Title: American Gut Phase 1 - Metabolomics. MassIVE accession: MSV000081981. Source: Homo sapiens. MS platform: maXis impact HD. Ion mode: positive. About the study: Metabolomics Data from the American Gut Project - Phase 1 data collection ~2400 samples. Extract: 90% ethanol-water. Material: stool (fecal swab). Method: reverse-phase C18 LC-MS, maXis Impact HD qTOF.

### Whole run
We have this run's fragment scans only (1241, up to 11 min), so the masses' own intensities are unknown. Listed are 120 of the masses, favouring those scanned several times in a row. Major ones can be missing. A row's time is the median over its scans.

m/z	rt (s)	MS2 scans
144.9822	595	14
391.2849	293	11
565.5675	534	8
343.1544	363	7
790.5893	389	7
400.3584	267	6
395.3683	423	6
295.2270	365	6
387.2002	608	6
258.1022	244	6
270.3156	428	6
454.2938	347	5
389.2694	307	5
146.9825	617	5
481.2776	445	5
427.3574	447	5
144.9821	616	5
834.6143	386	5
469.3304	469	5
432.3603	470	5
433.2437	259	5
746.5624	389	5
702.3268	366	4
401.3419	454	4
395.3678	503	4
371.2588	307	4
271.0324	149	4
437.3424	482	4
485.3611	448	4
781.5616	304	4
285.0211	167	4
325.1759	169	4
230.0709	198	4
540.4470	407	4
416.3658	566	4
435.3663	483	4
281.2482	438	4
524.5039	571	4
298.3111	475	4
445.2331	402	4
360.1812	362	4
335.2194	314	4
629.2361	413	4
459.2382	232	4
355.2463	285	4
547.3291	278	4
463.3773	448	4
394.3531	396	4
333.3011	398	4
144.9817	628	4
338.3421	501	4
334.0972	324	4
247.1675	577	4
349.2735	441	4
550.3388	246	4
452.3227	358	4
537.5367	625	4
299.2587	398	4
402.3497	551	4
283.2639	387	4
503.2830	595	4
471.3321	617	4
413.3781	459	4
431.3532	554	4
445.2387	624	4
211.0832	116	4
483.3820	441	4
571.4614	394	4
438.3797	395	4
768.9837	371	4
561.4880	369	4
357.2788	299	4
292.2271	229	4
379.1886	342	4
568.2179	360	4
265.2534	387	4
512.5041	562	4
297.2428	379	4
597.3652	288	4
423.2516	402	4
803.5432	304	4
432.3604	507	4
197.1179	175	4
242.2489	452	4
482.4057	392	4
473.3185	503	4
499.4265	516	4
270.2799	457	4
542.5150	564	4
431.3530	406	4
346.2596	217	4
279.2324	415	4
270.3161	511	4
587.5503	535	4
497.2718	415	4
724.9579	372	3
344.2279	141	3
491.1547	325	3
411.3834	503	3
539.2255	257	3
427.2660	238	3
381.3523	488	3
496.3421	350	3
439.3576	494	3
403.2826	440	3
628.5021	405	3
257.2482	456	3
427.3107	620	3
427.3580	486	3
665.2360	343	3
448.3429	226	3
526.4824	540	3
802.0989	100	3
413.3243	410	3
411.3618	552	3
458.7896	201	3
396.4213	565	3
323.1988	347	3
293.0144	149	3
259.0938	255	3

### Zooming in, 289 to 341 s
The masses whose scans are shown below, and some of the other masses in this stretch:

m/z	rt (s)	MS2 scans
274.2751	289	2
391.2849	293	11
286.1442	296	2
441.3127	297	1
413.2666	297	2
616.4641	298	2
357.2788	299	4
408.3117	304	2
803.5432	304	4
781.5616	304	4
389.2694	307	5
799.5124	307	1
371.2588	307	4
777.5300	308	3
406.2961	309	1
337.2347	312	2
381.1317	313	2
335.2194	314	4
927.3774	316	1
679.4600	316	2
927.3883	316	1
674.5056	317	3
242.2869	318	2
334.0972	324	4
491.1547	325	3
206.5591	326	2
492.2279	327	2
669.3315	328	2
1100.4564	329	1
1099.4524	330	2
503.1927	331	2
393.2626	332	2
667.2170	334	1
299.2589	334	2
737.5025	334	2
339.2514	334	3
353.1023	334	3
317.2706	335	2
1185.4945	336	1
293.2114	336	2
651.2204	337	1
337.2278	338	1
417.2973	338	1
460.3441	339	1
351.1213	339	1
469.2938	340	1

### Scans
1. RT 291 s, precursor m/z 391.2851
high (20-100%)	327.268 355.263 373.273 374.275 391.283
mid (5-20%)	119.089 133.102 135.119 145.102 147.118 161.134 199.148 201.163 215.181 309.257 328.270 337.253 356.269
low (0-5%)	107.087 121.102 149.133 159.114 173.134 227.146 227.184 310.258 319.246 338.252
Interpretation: Formula C24H38O4, ion [M+H]+. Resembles 12-Ketolithocholic acid (CC(CCC(=O)O)C1CCC2C3CCC4CC(O)CCC4(C)C3CC(=O)C12C) but not peak for peak; possibly an isomer. Class: Lipids and lipid-like molecules > Steroids and steroid derivatives.
Fragment ions:
- 121.102 C9H13+
- 145.102 C11H13+
- 199.148 C15H19+
- 201.163 C15H21+
- 309.257 C23H33+
- 327.268 C23H35O+ (CH2O2 + H2O lost)
- 337.253 C24H33O+ (3 H2O lost)
- 355.263 C24H35O2+ (2 H2O lost)
- 373.273 C24H37O3+ (H2O lost)
- 391.283 C24H39O4+ precursor

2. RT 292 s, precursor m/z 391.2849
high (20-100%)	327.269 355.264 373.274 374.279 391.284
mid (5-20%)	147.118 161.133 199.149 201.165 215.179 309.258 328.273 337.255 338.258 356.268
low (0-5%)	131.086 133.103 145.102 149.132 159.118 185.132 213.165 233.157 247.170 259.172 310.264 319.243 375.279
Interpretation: Formula C24H38O4, ion [M+H]+. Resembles 12-Ketolithocholic acid (CC(CCC(=O)O)C1CCC2C3CCC4CC(O)CCC4(C)C3CC(=O)C12C) but not peak for peak; possibly an isomer. (Lipids and lipid-like molecules / Steroids and steroid derivatives).
Fragment ions:
- 149.132 C11H17+
- 185.132 C14H17+
- 199.149 C15H19+
- 215.179 C16H23+
- 247.170 C16H23O2+
- 309.258 C23H33+
- 319.243 C24H31+
- 327.269 C23H35O+ (CH2O2 + H2O lost)
- 355.264 C24H35O2+ (2 H2O lost)
- 373.274 C24H37O3+ (H2O lost)
- 391.284 C24H39O4+ precursor

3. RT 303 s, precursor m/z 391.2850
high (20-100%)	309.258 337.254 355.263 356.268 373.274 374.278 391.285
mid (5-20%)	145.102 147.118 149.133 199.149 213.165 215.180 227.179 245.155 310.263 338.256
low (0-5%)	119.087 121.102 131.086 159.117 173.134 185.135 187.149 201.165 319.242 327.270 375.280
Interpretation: Neutral formula C24H38O4 ([M+H]+); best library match 12-Ketolithocholic acid, SMILES CC(CCC(=O)O)C1CCC2C3CCC4CC(O)CCC4(C)C3CC(=O)C12C. Compound class: Steroids and steroid derivatives.
Fragment ions:
- 149.133 C11H17+
- 199.149 C15H19+
- 213.165 C16H21+
- 215.180 C16H23+
- 227.179 C17H23+
- 309.258 C23H33+
- 319.242 C24H31+
- 337.254 C24H33O+ (3 H2O lost)
- 355.263 C24H35O2+ (2 H2O lost)
- 373.274 C24H37O3+ (H2O lost)
- 391.285 C24H39O4+ precursor

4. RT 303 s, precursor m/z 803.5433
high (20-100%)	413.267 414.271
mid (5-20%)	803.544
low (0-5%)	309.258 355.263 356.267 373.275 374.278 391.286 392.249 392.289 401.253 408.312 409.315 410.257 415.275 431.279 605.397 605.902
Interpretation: The ion is C48H76NaO8+. Likely class: Steroids and steroid derivatives.

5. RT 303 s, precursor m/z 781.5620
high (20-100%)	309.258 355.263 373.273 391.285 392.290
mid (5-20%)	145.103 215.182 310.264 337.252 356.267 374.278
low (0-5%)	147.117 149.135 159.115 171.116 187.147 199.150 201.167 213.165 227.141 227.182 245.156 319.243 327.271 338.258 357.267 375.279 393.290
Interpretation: The ion is C48H77O8+. Likely class: Steroids and steroid derivatives.
Fragment ions:
- 309.258 C23H33+
- 337.252 C24H33O+
- 355.263 C24H35O2+
- 373.273 C24H37O3+
- 391.285 C24H39O4+

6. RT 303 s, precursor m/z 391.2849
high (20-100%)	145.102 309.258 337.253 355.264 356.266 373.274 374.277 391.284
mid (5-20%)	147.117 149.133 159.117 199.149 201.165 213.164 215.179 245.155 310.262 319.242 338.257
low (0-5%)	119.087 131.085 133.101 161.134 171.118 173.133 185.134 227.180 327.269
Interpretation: Putatively 12-Ketolithocholic acid (C24H38O4, [M+H]+): CC(CCC(=O)O)C1CCC2C3CCC4CC(O)CCC4(C)C3CC(=O)C12C. Compound class: Steroids and steroid derivatives.
Fragment ions:
- 145.102 C11H13+
- 199.149 C15H19+
- 201.165 C15H21+
- 213.164 C16H21+
- 215.179 C16H23+
- 227.180 C17H23+
- 309.258 C23H33+
- 319.242 C24H31+
- 327.269 C23H35O+ (CH2O2 + H2O lost)
- 337.253 C24H33O+ (3 H2O lost)
- 355.264 C24H35O2+ (2 H2O lost)
- 373.274 C24H37O3+ (H2O lost)
- 391.284 C24H39O4+ precursor

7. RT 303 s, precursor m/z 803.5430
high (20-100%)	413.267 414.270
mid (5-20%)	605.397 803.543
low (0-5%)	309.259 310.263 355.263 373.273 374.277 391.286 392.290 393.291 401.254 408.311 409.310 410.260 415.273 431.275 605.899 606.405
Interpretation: The ion is C48H76NaO8+. Likely class: Steroids and steroid derivatives.
Fragment ions:
- 605.397 C33H58NaO8+
- 803.543 C48H76NaO8+ precursor

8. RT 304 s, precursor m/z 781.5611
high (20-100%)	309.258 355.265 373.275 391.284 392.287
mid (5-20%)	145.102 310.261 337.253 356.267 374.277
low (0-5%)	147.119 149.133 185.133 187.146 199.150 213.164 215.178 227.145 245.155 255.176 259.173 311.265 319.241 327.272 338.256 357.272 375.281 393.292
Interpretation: The ion is C48H77O8+. Likely class: Steroids and steroid derivatives.
Fragment ions:
- 149.133 C11H17+
- 309.258 C23H33+
- 337.253 C24H33O+
- 373.275 C24H37O3+
- 391.284 C24H39O4+

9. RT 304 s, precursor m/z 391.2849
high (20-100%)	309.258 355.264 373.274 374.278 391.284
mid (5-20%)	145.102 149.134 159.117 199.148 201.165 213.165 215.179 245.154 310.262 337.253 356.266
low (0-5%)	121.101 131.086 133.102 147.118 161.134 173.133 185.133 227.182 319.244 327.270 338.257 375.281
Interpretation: [M+H]+, C24H38O4, CC(CCC(=O)O)C1CCC2C3CCC4CC(O)CCC4(C)C3CC(=O)C12C, 12-Ketolithocholic acid [level 2]. Compound class: Lipids and lipid-like molecules > Steroids and steroid derivatives.
Fragment ions:
- 145.102 C11H13+
- 199.148 C15H19+
- 215.179 C16H23+
- 245.154 C16H21O2+
- 309.258 C23H33+
- 337.253 C24H33O+ (3 H2O lost)
- 355.264 C24H35O2+ (2 H2O lost)
- 373.274 C24H37O3+ (H2O lost)
- 391.284 C24H39O4+ precursor

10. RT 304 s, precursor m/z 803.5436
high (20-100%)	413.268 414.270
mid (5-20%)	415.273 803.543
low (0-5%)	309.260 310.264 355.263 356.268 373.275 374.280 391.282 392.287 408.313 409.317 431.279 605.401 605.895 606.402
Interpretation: The ion is C48H76NaO8+. Likely class: Steroids and steroid derivatives.

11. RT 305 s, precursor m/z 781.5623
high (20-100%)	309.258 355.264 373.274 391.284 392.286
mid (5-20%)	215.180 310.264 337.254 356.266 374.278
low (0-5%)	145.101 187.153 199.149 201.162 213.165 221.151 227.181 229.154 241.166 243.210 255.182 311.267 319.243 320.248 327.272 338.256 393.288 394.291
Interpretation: The ion is C48H77O8+. Likely class: Steroids and steroid derivatives.
Fragment ions:
- 215.180 C16H23+
- 309.258 C23H33+
- 355.264 C24H35O2+
- 373.274 C24H37O3+
- 391.284 C24H39O4+

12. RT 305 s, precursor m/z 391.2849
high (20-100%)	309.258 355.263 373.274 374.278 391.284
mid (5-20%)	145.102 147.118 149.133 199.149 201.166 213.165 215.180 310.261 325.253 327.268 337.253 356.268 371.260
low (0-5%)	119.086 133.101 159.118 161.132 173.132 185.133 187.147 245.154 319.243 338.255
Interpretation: Level 3: C24H38O4 | [M+H]+ | 12-Ketolithocholic acid or isomer | CC(CCC(=O)O)C1CCC2C3CCC4CC(O)CCC4(C)C3CC(=O)C12C. (Steroids and steroid derivatives).
Fragment ions:
- 145.102 C11H13+
- 161.132 C12H17+
- 199.149 C15H19+
- 215.180 C16H23+
- 245.154 C16H21O2+
- 309.258 C23H33+
- 319.243 C24H31+
- 327.268 C23H35O+ (CH2O2 + H2O lost)
- 337.253 C24H33O+ (3 H2O lost)
- 355.263 C24H35O2+ (2 H2O lost)
- 373.274 C24H37O3+ (H2O lost)
- 391.284 C24H39O4+ precursor

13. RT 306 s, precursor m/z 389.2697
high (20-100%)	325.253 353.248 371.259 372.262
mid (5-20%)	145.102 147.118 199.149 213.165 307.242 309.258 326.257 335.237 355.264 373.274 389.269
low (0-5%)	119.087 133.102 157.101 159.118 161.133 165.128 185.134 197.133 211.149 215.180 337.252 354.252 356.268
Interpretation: The ion is C24H37O4+. Likely class: Steroids and steroid derivatives.
Fragment ions:
- 145.102 C11H13+
- 307.242 C23H31+
- 309.258 C23H33+ (CH4O4 lost)
- 325.253 C23H33O+ (CH2O2 + H2O lost)
- 335.237 C24H31O+ (3 H2O lost)
- 353.248 C24H33O2+ (2 H2O lost)
- 371.259 C24H35O3+ (H2O lost)
- 389.269 C24H37O4+ precursor

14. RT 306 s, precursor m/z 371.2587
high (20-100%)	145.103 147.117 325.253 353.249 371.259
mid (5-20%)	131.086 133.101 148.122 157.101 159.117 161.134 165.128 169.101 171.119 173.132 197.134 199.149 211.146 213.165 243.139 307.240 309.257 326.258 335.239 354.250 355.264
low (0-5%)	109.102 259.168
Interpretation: The ion is C24H35O3+. Likely class: Steroids and steroid derivatives.
Fragment ions:
- 109.102 C8H13+
- 131.086 C10H11+
- 133.101 C10H13+
- 147.117 C11H15+
- 157.101 C12H13+
- 159.117 C12H15+
- 165.128 C11H17O+
- 169.101 C13H13+
- 173.132 C13H17+
- 213.165 C16H21+
- 259.168 C17H23O2+
- 307.240 C23H31+ (CH2O2 + H2O lost)
- 309.257 C23H33+ (CH2O3 lost)
- 325.253 C23H33O+ (CH2O2 lost)
- 353.249 C24H33O2+ (H2O lost)
- 371.259 C24H35O3+ precursor

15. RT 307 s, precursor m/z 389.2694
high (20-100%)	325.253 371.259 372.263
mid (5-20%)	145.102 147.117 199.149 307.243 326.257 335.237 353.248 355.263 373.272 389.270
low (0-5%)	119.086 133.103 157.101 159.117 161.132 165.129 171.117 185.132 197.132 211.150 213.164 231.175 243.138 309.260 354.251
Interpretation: The ion is C24H37O4+. Likely class: Steroids and steroid derivatives.
Fragment ions:
- 145.102 C11H13+
- 147.117 C11H15+
- 199.149 C15H19+
- 213.164 C16H21+
- 307.243 C23H31+
- 325.253 C23H33O+ (CH2O2 + H2O lost)
- 335.237 C24H31O+ (3 H2O lost)
- 353.248 C24H33O2+ (2 H2O lost)
- 371.259 C24H35O3+ (H2O lost)
- 389.270 C24H37O4+ precursor

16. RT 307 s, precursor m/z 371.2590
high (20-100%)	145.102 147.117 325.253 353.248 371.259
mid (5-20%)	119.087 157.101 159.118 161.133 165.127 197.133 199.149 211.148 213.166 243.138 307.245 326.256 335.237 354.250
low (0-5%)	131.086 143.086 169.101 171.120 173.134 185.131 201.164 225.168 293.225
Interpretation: The ion is C24H35O3+. Likely class: Steroids and steroid derivatives.
Fragment ions:
- 143.086 C11H11+
- 145.102 C11H13+
- 147.117 C11H15+
- 157.101 C12H13+
- 165.127 C11H17O+
- 169.101 C13H13+
- 185.131 C14H17+
- 197.133 C15H17+
- 199.149 C15H19+
- 201.164 C15H21+
- 211.148 C16H19+
- 243.138 C16H19O2+
- 293.225 C22H29+ (C2H6O3 lost)
- 325.253 C23H33O+ (CH2O2 lost)
- 335.237 C24H31O+ (2 H2O lost)
- 353.248 C24H33O2+ (H2O lost)
- 371.259 C24H35O3+ precursor

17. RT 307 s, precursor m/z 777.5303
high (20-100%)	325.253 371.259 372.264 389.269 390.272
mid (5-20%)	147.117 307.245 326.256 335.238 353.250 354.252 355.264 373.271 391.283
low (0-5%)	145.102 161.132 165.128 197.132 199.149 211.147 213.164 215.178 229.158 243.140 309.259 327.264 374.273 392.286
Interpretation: The ion is C48H73O8+. Likely class: Steroids and steroid derivatives.
Fragment ions:
- 147.117 C11H15+
- 213.164 C16H21+
- 309.259 C23H33+
- 325.253 C23H33O+
- 335.238 C24H31O+
- 355.264 C24H35O2+
- 371.259 C24H35O3+
- 389.269 C24H37O4+
- 391.283 C24H39O4+

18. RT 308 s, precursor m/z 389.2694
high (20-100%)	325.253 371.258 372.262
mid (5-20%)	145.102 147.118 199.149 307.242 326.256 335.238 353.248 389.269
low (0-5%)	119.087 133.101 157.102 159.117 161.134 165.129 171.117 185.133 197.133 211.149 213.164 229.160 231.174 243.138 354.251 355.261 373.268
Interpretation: The ion is C24H37O4+. Likely class: Steroids and steroid derivatives.
Fragment ions:
- 213.164 C16H21+
- 307.242 C23H31+
- 325.253 C23H33O+ (CH2O2 + H2O lost)
- 335.238 C24H31O+ (3 H2O lost)
- 353.248 C24H33O2+ (2 H2O lost)
- 371.258 C24H35O3+ (H2O lost)
- 389.269 C24H37O4+ precursor

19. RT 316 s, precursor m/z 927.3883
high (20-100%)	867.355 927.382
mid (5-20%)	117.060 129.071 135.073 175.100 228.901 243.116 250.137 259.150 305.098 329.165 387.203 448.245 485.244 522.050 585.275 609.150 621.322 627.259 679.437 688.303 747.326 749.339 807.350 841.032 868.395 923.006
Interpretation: Neutral losses: C6H12O6 to 747.326. No formula scored well. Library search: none.

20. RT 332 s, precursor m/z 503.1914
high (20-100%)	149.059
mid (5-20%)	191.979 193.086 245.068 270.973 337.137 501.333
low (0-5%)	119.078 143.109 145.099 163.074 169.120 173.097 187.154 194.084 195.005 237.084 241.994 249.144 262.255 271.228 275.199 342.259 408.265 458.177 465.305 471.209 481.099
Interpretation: Ion formula probably C26H31O10+.
Fragment ions:
- 149.059 C9H9O2+
- 173.097 C12H13O+
- 193.086 C11H13O3+

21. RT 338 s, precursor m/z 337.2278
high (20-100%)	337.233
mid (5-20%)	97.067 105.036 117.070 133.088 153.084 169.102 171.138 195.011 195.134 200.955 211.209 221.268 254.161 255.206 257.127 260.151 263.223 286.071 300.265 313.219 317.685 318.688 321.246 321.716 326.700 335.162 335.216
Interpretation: Ion formula probably C22H29N2O+.

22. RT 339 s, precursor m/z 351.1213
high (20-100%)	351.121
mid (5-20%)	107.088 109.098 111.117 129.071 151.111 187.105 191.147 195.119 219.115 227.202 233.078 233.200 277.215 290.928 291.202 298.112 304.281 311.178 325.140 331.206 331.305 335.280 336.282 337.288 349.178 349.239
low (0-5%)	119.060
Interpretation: Ion formula probably C19H20NaO5+. Another ion of the same compound would help confirm this.

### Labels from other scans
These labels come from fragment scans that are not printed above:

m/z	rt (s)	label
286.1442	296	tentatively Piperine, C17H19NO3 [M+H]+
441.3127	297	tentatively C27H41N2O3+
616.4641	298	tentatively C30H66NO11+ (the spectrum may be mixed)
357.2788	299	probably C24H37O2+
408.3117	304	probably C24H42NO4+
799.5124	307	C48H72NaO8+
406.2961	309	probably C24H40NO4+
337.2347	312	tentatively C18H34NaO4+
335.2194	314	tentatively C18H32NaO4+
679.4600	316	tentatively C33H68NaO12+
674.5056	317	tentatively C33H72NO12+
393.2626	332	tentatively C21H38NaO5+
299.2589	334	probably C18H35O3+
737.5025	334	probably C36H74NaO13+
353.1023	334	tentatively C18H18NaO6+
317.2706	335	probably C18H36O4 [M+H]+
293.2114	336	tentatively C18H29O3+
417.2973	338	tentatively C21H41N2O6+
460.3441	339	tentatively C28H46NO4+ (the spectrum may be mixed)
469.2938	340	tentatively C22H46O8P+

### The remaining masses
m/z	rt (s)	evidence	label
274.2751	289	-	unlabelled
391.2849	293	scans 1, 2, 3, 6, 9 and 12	putatively 12-Ketolithocholic acid, C24H38O4 [M+H]+
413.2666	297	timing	probably [M+Na]+ of the molecule that gives 391.2849 (putatively 12-Ketolithocholic acid)
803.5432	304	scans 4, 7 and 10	C48H76NaO8+
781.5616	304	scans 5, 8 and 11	C48H77O8+
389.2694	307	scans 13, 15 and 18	C24H37O4+
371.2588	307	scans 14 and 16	C24H35O3+
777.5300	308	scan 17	C48H73O8+
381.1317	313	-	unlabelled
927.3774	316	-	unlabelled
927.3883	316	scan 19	unlabelled
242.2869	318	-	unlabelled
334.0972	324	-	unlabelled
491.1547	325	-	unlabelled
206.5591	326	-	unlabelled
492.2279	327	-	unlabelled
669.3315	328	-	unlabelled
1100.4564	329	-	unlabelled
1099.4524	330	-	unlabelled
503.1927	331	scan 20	tentatively C26H31O10+
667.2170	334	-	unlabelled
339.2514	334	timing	probably [M+Na]+ of the molecule that gives 317.2706 (C18H36O4)
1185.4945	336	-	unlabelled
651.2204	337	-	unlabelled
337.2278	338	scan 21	tentatively C22H29N2O+
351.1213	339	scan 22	tentatively C19H20NaO5+

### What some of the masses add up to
- At 293 s, 2 masses probably come from one molecule, putatively 12-Ketolithocholic acid (C24H38O4): 391.2849 [M+H]+ and 413.2666 [M+Na]+.
- At 335 s, 2 masses probably come from one molecule, C18H36O4: 317.2706 [M+H]+ and 339.2514 [M+Na]+.